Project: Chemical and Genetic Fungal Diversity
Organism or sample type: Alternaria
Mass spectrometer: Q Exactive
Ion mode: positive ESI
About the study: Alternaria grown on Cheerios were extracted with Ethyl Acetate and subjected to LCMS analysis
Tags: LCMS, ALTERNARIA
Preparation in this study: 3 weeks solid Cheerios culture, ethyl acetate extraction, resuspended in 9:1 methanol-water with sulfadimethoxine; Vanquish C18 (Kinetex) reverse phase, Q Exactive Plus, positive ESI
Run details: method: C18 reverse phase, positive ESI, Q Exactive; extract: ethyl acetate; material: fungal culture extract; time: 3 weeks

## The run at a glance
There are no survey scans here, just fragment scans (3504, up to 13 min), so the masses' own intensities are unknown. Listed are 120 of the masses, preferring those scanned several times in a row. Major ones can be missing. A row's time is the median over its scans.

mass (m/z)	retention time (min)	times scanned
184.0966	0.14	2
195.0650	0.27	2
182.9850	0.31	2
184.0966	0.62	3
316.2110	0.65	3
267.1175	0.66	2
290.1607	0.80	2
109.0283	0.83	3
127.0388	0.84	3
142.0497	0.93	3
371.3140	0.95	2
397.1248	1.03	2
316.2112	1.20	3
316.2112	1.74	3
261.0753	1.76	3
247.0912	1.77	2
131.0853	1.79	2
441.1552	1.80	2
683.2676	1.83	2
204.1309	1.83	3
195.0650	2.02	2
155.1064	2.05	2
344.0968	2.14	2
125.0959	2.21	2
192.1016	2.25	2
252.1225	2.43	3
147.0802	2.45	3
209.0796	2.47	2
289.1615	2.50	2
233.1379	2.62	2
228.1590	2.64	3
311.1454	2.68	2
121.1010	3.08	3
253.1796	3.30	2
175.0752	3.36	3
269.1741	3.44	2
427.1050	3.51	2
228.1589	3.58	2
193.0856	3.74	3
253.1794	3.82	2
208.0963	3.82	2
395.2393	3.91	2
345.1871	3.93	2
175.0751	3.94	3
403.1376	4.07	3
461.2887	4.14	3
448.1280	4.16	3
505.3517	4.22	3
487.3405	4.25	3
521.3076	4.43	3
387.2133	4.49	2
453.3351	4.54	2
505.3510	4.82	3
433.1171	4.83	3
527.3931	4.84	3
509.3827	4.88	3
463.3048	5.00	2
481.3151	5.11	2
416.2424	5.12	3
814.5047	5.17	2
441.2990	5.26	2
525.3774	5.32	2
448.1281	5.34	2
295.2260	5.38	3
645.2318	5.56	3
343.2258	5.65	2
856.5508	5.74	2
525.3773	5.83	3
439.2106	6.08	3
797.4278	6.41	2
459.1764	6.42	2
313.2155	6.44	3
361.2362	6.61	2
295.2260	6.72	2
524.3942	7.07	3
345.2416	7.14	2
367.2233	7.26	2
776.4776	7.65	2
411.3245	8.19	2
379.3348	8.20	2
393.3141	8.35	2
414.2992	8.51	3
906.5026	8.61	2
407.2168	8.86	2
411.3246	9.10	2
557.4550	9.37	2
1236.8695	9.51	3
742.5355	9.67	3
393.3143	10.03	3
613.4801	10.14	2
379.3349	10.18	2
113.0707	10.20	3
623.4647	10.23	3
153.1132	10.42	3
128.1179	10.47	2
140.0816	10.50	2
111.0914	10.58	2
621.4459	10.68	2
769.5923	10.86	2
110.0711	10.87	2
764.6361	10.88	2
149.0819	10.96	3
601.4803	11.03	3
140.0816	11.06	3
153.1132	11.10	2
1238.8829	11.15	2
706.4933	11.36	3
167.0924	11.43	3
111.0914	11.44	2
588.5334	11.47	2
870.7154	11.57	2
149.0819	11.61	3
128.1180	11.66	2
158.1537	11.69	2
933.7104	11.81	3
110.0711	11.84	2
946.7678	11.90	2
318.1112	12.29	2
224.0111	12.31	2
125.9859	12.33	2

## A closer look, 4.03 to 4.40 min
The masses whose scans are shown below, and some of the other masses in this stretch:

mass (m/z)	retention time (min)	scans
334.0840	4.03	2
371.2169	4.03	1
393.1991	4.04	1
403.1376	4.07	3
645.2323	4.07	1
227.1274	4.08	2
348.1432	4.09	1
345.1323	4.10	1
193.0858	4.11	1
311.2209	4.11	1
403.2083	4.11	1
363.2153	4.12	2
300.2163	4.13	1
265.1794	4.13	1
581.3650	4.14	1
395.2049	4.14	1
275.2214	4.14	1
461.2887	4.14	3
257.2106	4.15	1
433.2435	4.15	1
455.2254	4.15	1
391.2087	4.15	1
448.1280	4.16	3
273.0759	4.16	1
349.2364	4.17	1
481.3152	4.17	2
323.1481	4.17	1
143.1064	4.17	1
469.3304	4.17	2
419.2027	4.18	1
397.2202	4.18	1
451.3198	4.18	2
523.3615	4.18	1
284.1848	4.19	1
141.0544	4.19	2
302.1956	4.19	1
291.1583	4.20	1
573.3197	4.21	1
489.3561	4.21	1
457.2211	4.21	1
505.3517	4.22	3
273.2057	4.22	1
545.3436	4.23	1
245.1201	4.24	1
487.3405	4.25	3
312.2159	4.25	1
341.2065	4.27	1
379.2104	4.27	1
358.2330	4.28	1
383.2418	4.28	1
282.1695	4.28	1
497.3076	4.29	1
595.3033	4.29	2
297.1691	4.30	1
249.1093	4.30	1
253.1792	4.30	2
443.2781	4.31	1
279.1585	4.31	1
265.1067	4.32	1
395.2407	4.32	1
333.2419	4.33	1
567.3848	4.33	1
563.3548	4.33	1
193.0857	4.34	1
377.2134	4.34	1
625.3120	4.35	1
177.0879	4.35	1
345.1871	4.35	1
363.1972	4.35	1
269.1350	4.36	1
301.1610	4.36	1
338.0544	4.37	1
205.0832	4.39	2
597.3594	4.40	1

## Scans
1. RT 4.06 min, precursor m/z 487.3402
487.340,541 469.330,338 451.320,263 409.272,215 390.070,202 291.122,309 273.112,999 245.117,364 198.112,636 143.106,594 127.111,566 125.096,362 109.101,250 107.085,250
C30H47O5+; most likely C30H46O5 as [M+H]+. No structure assigned.
Assigned peaks: 487.340: precursor; 469.330: C30H45O4+ (loss of H2O); 451.320: C30H43O3+ (loss of 2 H2O); 409.272: C27H37O3+; 291.122: C16H19O5+; 273.112: C16H17O4+; 245.117: C15H17O3+; 143.106: C8H15O2+; 127.111: C8H15O+; 125.096: C8H13O+; 109.101: C8H13+; 107.085: C8H11+

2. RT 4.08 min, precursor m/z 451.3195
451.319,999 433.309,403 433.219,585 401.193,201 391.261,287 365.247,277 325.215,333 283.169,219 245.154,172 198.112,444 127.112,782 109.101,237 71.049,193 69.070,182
Appears at about the same time as scan 1, and together they fit one molecule, C30H46O5, as [M+H]+ there and [M+H-2H2O]+ here. The ion is then C30H43O3+.
Assigned peaks: 451.319: precursor; 433.309: C30H41O2+ (loss of H2O); 391.261: C27H35O2+ (loss of C3H8O); 365.247: C25H33O2+ (loss of C5H10O); 325.215: C22H29O2+; 283.169: C19H23O2+; 245.154: C16H21O2+; 127.112: C8H15O+; 109.101: C8H13+; 71.049: C4H7O+; 69.070: C5H9+

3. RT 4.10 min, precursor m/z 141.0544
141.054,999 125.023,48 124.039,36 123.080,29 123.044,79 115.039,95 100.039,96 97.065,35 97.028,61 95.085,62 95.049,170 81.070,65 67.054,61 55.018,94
C7H9O3+; most likely C7H8O3 as [M+H]+. No structure assigned.
Assigned peaks: 141.054: precursor; 125.023: C6H5O3+ (loss of CH4); 123.044: C7H7O2+ (loss of H2O); 115.039: C5H7O3+ (loss of C2H2); 97.065: C6H9O+ (loss of CO2); 97.028: C5H5O2+ (loss of C2H4O); 95.049: C6H7O+ (loss of CH2O2); 67.054: C5H7+ (loss of C2H2O3); 55.018: C3H3O+ (loss of C4H6O2)

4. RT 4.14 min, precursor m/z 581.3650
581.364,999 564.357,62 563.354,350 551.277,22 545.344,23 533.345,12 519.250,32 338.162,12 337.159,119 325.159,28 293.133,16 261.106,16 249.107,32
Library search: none. No formula scored well. Neutral losses: H2O to 563.354.

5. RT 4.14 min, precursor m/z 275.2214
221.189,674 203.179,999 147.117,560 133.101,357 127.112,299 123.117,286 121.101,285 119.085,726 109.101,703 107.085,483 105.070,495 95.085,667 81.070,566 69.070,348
C15H31O4+; most likely C15H30O4 as [M+H]+. No structure assigned.
Assigned peaks: 221.189: C15H25O+ (loss of 3 H2O); 203.179: C15H23+; 147.117: C11H15+; 133.101: C10H13+; 127.112: C8H15O+; 123.117: C9H15+; 119.085: C9H11+; 109.101: C8H13+; 107.085: C8H11+; 105.070: C8H9+; 95.085: C7H11+; 81.070: C6H9+; 69.070: C5H9+

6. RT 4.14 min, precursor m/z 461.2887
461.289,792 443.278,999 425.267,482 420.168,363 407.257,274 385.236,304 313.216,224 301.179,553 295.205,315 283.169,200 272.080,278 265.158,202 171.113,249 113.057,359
C27H41O6+; most likely C27H40O6 as [M+H]+. No structure assigned.
Assigned peaks: 461.289: precursor; 443.278: C27H39O5+ (loss of H2O); 425.267: C27H37O4+ (loss of 2 H2O); 407.257: C27H35O3+ (loss of 3 H2O); 385.236: C24H33O4+ (loss of C3H8O2); 313.216: C21H29O2+; 301.179: C19H25O3+; 295.205: C21H27O+; 283.169: C19H23O2+

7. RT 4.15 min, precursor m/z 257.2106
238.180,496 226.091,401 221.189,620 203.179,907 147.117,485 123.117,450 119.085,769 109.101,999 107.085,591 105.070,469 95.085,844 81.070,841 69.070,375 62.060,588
Ion formula C15H29O3+; adduct and structure open.
Assigned peaks: 221.189: C15H25O+ (loss of 2 H2O); 203.179: C15H23+ (loss of 3 H2O); 123.117: C9H15+; 119.085: C9H11+; 109.101: C8H13+; 107.085: C8H11+; 105.070: C8H9+; 95.085: C7H11+; 81.070: C6H9+; 69.070: C5H9+

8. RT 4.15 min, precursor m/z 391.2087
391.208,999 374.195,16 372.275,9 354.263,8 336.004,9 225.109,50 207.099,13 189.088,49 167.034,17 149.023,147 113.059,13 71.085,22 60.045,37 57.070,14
Ion formula C20H32NaO6+; adduct and structure open.
Assigned peaks: 391.208: precursor; 225.109: C10H18NaO4+; 207.099: C10H16NaO3+; 189.088: C10H14NaO2+; 167.034: C8H7O4+; 149.023: C8H5O3+; 113.059: C6H9O2+; 71.085: C5H11+; 57.070: C4H9+

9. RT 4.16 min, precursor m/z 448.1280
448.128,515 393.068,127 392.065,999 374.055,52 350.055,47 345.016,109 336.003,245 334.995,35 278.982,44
Likely metal adduct ion.

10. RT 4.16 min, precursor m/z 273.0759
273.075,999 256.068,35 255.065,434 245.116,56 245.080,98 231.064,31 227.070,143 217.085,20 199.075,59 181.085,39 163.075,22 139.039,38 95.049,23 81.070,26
Ion formula C15H13O5+; adduct and structure open.
Assigned peaks: 273.075: precursor; 255.065: C15H11O4+ (loss of H2O); 245.080: C14H13O4+ (loss of CO); 231.064: C13H11O4+ (loss of C2H2O); 227.070: C14H11O3+ (loss of CH2O2); 217.085: C13H13O3+ (loss of C2O2); 199.075: C13H11O2+ (loss of C2H2O3); 139.039: C7H7O3+; 95.049: C6H7O+

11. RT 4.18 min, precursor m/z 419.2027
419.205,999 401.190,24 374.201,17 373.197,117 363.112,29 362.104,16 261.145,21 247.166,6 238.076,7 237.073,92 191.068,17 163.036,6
C21H32NaO7+; most likely C21H32O7 as [M+Na]+. No structure assigned.
Assigned peaks: 419.205: precursor; 373.197: C20H30NaO5+ (loss of CH2O2); 261.145: C14H22NaO3+; 247.166: C14H24NaO2+; 237.073: C10H14NaO5+; 191.068: C9H12NaO3+; 163.036: C7H8NaO3+

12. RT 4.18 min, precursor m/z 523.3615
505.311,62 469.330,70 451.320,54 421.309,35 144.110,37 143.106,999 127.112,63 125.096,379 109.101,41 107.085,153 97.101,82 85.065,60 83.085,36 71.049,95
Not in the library, but it fragments like Cycloastragenol (CC(C)(O)C1CCC(C)(C2C(O)CC3(C)C4CC(O)C5C(C)(C)C(O)CCC56CC46CCC23C)O1) offset by +31.9898 = +O2. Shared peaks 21, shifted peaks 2. Ion C30H51O7+, neutral C30H50O7. Suggests two more oxygens. The link is tentative.
Assigned peaks: 469.330: C30H45O4+ (loss of 3 H2O); 451.320: C30H43O3+; 143.106: C8H15O2+; 127.112: C8H15O+; 125.096: C8H13O+; 109.101: C8H13+; 107.085: C8H11+; 97.101: C7H13+; 85.065: C5H9O+; 83.085: C6H11+; 71.049: C4H7O+

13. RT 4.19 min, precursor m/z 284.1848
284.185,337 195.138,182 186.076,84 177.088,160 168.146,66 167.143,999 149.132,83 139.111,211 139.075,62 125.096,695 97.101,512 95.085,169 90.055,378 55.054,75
Ion formula C15H26NO4+; adduct and structure open. Class: Carboxylic acids and derivatives.
Assigned peaks: 284.185: precursor; 195.138: C12H19O2+ (loss of C3H7NO2); 186.076: C8H12NO4+ (loss of C7H14); 167.143: C11H19O+; 149.132: C11H17+; 139.111: C9H15O+; 139.075: C8H11O2+; 125.096: C8H13O+; 97.101: C7H13+; 95.085: C7H11+; 90.055: C3H8NO2+; 55.054: C4H7+

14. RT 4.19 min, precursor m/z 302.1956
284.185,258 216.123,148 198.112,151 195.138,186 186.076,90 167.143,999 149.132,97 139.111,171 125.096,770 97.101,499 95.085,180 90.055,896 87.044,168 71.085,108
C15H28NO5+; most likely C15H27NO5 as [M+H]+. No structure assigned. Class: Carboxylic acids and derivatives.
Assigned peaks: 284.185: C15H26NO4+ (loss of H2O); 216.123: C10H18NO4+ (loss of C5H10O); 198.112: C10H16NO3+; 195.138: C12H19O2+; 186.076: C8H12NO4+; 167.143: C11H19O+; 149.132: C11H17+; 139.111: C9H15O+; 125.096: C8H13O+; 97.101: C7H13+; 95.085: C7H11+; 90.055: C3H8NO2+; 87.044: C4H7O2+; 71.085: C5H11+

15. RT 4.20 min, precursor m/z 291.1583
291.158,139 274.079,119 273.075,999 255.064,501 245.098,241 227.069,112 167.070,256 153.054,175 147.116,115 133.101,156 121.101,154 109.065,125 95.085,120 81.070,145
Best ion formula, uncertain: C17H23O4+. Much of the strong signal is not assigned to this ion.

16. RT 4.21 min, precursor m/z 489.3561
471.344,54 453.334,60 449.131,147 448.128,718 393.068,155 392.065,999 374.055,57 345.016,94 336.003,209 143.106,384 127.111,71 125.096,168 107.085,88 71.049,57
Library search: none. No formula scored well. Small ions: 143.106 C8H15O2+, 127.111 C8H15O+, 125.096 C8H13O+, 107.085 C8H11+, 71.049 C4H7O+.

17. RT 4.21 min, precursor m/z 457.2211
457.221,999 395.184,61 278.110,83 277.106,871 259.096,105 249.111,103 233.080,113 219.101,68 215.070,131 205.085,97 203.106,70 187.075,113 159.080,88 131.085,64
Ion formula C26H33O7+; adduct and structure open. This scan alone may not settle the call.
Assigned peaks: 457.221: precursor; 395.184: C24H27O5+ (loss of C2H6O2); 277.106: C15H17O5+; 259.096: C15H15O4+; 249.111: C14H17O4+; 233.080: C13H13O4+; 219.101: C13H15O3+; 215.070: C13H11O3+; 205.085: C12H13O3+; 203.106: C13H15O2+; 187.075: C12H11O2+; 159.080: C11H11O+; 131.085: C10H11+

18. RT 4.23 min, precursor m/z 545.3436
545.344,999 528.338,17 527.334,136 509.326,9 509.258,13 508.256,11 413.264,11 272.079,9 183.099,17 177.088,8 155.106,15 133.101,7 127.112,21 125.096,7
Best ion formula, uncertain: C30H50NaO7+.
Assigned peaks: 545.344: precursor; 527.334: C30H48NaO6+ (loss of H2O); 413.264: C24H38NaO4+; 183.099: C8H16NaO3+; 177.088: C9H14NaO2+; 155.106: C9H15O2+; 133.101: C10H13+; 127.112: C8H15O+; 125.096: C8H13O+

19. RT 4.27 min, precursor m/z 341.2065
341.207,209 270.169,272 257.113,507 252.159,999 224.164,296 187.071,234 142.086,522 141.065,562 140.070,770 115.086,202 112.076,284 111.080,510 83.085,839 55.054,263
Best ion formula, uncertain: C20H30NaO3+. Possibly formed in the source. Much of the strong signal is not assigned to this ion.

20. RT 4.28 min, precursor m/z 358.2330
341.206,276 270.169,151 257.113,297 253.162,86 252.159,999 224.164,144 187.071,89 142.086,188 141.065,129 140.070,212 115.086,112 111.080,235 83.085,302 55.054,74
C17H32N3O5+; most likely C17H28N2O5 as [M+NH4]+. No structure assigned.
Assigned peaks: 341.206: C17H29N2O5+ (loss of NH3); 270.169: C14H24NO4+ (loss of C3H8N2O); 257.113: C11H17N2O5+; 252.159: C14H22NO3+; 224.164: C13H22NO2+; 187.071: C7H11N2O4+; 142.086: C7H12NO2+; 141.065: C6H9N2O2+; 140.070: C7H10NO2+; 115.086: C5H11N2O+; 111.080: C7H11O+; 83.085: C6H11+; 55.054: C4H7+

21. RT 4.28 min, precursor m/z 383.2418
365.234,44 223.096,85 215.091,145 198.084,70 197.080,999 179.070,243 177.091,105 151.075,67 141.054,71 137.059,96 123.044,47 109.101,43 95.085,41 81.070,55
Ion formula C21H35O6+; adduct and structure open.
Assigned peaks: 223.096: C12H15O4+; 215.091: C10H15O5+; 197.080: C10H13O4+; 179.070: C10H11O3+; 177.091: C11H13O2+; 151.075: C9H11O2+; 141.054: C7H9O3+; 137.059: C8H9O2+; 123.044: C7H7O2+; 109.101: C8H13+; 95.085: C7H11+; 81.070: C6H9+

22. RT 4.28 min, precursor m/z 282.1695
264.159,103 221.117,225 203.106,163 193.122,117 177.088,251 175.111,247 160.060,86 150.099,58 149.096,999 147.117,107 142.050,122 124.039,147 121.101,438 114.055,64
Ion formula C15H24NO4+; adduct and structure open.
Assigned peaks: 264.159: C15H22NO3+ (loss of H2O); 221.117: C13H17O3+ (loss of C2H7NO); 203.106: C13H15O2+; 193.122: C12H17O2+ (loss of C3H7NO2); 175.111: C12H15O+; 160.060: C6H10NO4+; 149.096: C10H13O+; 147.117: C11H15+; 142.050: C6H8NO3+; 124.039: C6H6NO2+; 114.055: C5H8NO2+

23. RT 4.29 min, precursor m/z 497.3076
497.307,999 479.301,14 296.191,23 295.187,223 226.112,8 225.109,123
Ion formula C25H46NaO8+; adduct and structure open.
Chance of each structure for C25H46O8 [M+Na]+: CCC1OC(=O)C(C)C(O)C(C)C(OC(C)C)C(C)(OC)CC(C)C(=O)C(C)C(O)C1(C)O, p=24%; none of these, p=76%
Assigned peaks: 497.307: precursor; 295.187: C15H28NaO4+; 225.109: C10H18NaO4+

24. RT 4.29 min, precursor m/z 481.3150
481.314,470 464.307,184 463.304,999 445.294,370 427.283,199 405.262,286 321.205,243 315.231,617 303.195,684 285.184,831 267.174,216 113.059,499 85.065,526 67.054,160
Ion formula C27H45O7+; adduct and structure open. Class: Steroids and steroid derivatives.
Assigned peaks: 481.314: precursor; 463.304: C27H43O6+ (loss of H2O); 445.294: C27H41O5+ (loss of 2 H2O); 427.283: C27H39O4+ (loss of 3 H2O); 405.262: C24H37O5+ (loss of C3H8O2); 321.205: C19H29O4+; 315.231: C21H31O2+; 303.195: C19H27O3+; 113.059: C6H9O2+; 85.065: C5H9O+; 67.054: C5H7+

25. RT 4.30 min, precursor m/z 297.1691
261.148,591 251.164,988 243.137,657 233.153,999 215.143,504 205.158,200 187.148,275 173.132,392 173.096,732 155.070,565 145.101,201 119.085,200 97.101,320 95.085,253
Ion formula C16H25O5+; adduct and structure open.
Assigned peaks: 261.148: C16H21O3+ (loss of 2 H2O); 251.164: C15H23O3+ (loss of CH2O2); 243.137: C16H19O2+ (loss of 3 H2O); 233.153: C15H21O2+ (loss of CH2O2 + H2O); 215.143: C15H19O+; 205.158: C14H21O+ (loss of C2H4O4); 187.148: C14H19+; 173.132: C13H17+; 155.070: C8H11O3+; 145.101: C11H13+; 119.085: C9H11+; 97.101: C7H13+; 95.085: C7H11+

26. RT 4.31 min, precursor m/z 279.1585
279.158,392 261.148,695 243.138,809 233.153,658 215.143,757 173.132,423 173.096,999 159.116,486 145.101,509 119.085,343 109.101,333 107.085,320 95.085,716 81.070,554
C16H23O4+; most likely C16H22O4 as [M+H]+. No structure assigned.
Assigned peaks: 279.158: precursor; 261.148: C16H21O3+ (loss of H2O); 243.138: C16H19O2+ (loss of 2 H2O); 233.153: C15H21O2+ (loss of CH2O2); 215.143: C15H19O+ (loss of CH2O2 + H2O); 173.132: C13H17+; 173.096: C12H13O+; 159.116: C12H15+; 145.101: C11H13+; 119.085: C9H11+; 109.101: C8H13+; 107.085: C8H11+; 95.085: C7H11+; 81.070: C6H9+

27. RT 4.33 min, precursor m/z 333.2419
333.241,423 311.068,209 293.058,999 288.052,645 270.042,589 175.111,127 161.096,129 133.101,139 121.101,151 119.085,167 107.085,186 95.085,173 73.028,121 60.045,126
Ion formula C21H33O3+; adduct and structure open. Much of the strong signal is not assigned to this ion.

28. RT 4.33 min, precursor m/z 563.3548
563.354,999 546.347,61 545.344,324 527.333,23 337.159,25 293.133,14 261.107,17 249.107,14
C30H52NaO8+; most likely C30H52O8 as [M+Na]+. No structure assigned. Class: Prenol lipids.
Assigned peaks: 563.354: precursor; 545.344: C30H50NaO7+ (loss of H2O)

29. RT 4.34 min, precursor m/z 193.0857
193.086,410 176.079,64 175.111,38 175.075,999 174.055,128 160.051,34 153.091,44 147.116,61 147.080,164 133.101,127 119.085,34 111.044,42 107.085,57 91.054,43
Ion formula C11H13O3+; adduct and structure open.
Assigned peaks: 193.086: precursor; 175.075: C11H11O2+ (loss of H2O); 147.080: C10H11O+ (loss of CH2O2); 111.044: C6H7O2+ (loss of C5H6O); 107.085: C8H11+ (loss of C3H2O3); 91.054: C7H7+

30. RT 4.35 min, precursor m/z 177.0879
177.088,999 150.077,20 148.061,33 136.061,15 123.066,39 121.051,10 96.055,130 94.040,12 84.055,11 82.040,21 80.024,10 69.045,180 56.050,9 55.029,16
Ion formula C7H9N6+; adduct and structure open.
Assigned peaks: 177.088: precursor; 150.077: C6H8N5+ (loss of HCN); 148.061: C6H6N5+ (loss of CH3N); 136.061: C5H6N5+ (loss of C2H3N); 123.066: C5H7N4+ (loss of C2H2N2); 121.051: C5H5N4+ (loss of C2H4N2); 96.055: C4H6N3+ (loss of C3H3N3); 94.040: C4H4N3+ (loss of C3H5N3); 84.055: C3H6N3+ (loss of C4H3N3); 82.040: C3H4N3+ (loss of C4H5N3); 80.024: C3H2N3+ (loss of C4H7N3); 69.045: C3H5N2+; 56.050: C3H6N+; 55.029: C2H3N2+

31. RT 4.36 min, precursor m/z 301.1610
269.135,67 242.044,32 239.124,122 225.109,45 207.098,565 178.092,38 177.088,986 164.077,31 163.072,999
C11H21N6O4+; most likely C11H20N6O4 as [M+H]+. No structure assigned.
Chance of each structure: COCNc1nc(N(CO)COC)nc(N(CO)COC)n1 as [M+H-H2O]+, p=18%; COCNc1nc(NC(C)=O)nc(N(COC)COC)n1 as [M+H]+, p=7%; COCN(CO)c1nc(NCO)nc(N(COC)COC)n1 as [M+H-H2O]+, p=6%; COCNc1nc(N(C)COC)nc(N(C=O)COC)n1 as [M+H]+, p=4%; none of these, p=65%
Assigned peaks: 269.135: C10H17N6O3+ (loss of CH4O); 239.124: C9H15N6O2+ (loss of C2H6O2); 225.109: C8H13N6O2+ (loss of C3H8O2); 207.098: C8H11N6O+; 163.072: C6H7N6+

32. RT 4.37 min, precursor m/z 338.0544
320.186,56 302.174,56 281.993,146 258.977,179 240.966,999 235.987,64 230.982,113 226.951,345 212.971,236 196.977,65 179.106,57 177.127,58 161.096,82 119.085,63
Likely inorganic or metal-containing ion. This scan alone may not settle the call.

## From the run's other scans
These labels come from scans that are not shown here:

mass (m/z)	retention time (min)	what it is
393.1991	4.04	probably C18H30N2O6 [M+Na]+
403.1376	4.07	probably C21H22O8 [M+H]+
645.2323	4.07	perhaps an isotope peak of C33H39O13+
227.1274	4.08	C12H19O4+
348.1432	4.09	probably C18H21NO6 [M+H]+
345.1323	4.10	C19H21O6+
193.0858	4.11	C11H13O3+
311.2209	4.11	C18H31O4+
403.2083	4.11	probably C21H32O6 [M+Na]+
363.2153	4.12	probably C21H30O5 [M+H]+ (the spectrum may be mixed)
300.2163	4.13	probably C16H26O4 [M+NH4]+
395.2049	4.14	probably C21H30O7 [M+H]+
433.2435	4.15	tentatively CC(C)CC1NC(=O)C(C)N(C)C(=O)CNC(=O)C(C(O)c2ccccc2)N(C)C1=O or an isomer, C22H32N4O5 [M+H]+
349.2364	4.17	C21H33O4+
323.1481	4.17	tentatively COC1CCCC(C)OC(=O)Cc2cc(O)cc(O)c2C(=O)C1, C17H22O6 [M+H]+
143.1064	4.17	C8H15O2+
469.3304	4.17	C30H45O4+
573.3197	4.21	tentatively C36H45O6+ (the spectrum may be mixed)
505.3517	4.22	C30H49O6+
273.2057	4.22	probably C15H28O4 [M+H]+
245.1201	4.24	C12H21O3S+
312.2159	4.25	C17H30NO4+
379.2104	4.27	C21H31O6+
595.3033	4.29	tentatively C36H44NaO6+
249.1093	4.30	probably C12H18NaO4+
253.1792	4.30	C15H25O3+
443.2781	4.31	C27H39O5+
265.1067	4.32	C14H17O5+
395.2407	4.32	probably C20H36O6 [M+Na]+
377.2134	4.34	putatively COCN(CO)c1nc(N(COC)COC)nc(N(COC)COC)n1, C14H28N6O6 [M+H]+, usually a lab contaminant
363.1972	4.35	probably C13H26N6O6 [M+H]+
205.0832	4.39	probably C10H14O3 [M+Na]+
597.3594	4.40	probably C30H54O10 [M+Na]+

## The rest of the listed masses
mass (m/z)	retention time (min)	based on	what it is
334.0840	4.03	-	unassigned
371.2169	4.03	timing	probably [M+H]+ of the molecule that gives 393.1991 (C18H30N2O6)
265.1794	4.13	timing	probably [M+H-H2O]+ of the molecule that gives 300.2163 (C16H26O4)
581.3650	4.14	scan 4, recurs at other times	unassigned (perhaps background, or a peak's tail)
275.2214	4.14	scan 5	probably C15H30O4 [M+H]+
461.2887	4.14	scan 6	probably C27H40O6 [M+H]+
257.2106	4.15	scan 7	C15H29O3+
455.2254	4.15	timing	probably [M+Na]+ of the molecule that gives 433.2435 (C22H32N4O5)
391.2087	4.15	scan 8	C20H32NaO6+
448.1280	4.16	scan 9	probably a metal adduct ion
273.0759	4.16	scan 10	C15H13O5+
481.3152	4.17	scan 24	C27H45O7+
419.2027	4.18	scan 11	probably C21H32O7 [M+Na]+
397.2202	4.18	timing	probably [M+H]+ of the molecule that gives 419.2027 (C21H32O7)
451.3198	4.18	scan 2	C30H43O3+
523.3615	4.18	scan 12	C30H51O7+
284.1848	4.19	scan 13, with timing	probably [M+H-H2O]+ of the molecule that gives 302.1956 (C15H27NO5)
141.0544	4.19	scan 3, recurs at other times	probably C7H8O3 [M+H]+ (perhaps background, or a peak's tail)
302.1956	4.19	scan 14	probably C15H27NO5 [M+H]+
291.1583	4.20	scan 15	tentatively C17H23O4+ (the spectrum may be mixed)
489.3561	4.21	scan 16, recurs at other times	unassigned (perhaps background, or a peak's tail)
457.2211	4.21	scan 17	probably C26H33O7+
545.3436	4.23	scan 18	tentatively C30H50NaO7+
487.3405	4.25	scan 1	probably C30H46O5 [M+H]+
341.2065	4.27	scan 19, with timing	tentatively C20H30NaO3+ (the spectrum may be mixed), though it may just be [M+H]+ of the molecule that gives 358.2330 (C17H28N2O5)
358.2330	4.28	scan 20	probably C17H28N2O5 [M+NH4]+
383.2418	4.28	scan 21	C21H35O6+
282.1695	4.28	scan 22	C15H24NO4+
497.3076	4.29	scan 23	C25H46NaO8+
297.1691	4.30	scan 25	C16H25O5+
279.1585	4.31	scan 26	probably C16H22O4 [M+H]+
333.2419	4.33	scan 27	probably C21H33O3+ (the spectrum may be mixed)
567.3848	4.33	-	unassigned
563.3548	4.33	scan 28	probably C30H52O8 [M+Na]+
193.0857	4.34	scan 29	C11H13O3+
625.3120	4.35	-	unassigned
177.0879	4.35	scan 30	C7H9N6+
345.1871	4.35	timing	probably [M+H-H2O]+ of the molecule that gives 363.1972 (C13H26N6O6)
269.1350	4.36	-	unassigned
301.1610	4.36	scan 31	probably C11H20N6O4 [M+H]+
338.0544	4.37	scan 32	probably an inorganic or metal-containing ion

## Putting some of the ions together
- At 4.04 min, 2 masses probably come from one molecule, C18H30N2O6: 393.1991 [M+Na]+ and 371.2169 [M+H]+.
- At 4.13 min, 2 masses probably come from one molecule, C16H26O4: 300.2163 [M+NH4]+ and 265.1794 [M+H-H2O]+.
- At 4.15 min, 2 masses probably come from one molecule, tentatively CC(C)CC1NC(=O)C(C)N(C)C(=O)CNC(=O)C(C(O)c2ccccc2)N(C)C1=O or an isomer (C22H32N4O5): 433.2435 [M+H]+ and 455.2254 [M+Na]+.
- At 4.18 min, 2 masses probably come from one molecule, C21H32O7: 419.2027 [M+Na]+ and 397.2202 [M+H]+.
- At 4.19 min, 2 masses probably come from one molecule, C15H27NO5: 302.1956 [M+H]+ and 284.1848 [M+H-H2O]+.
- At 4.35 min, 2 masses probably come from one molecule, C13H26N6O6: 363.1972 [M+H]+ and 345.1871 [M+H-H2O]+.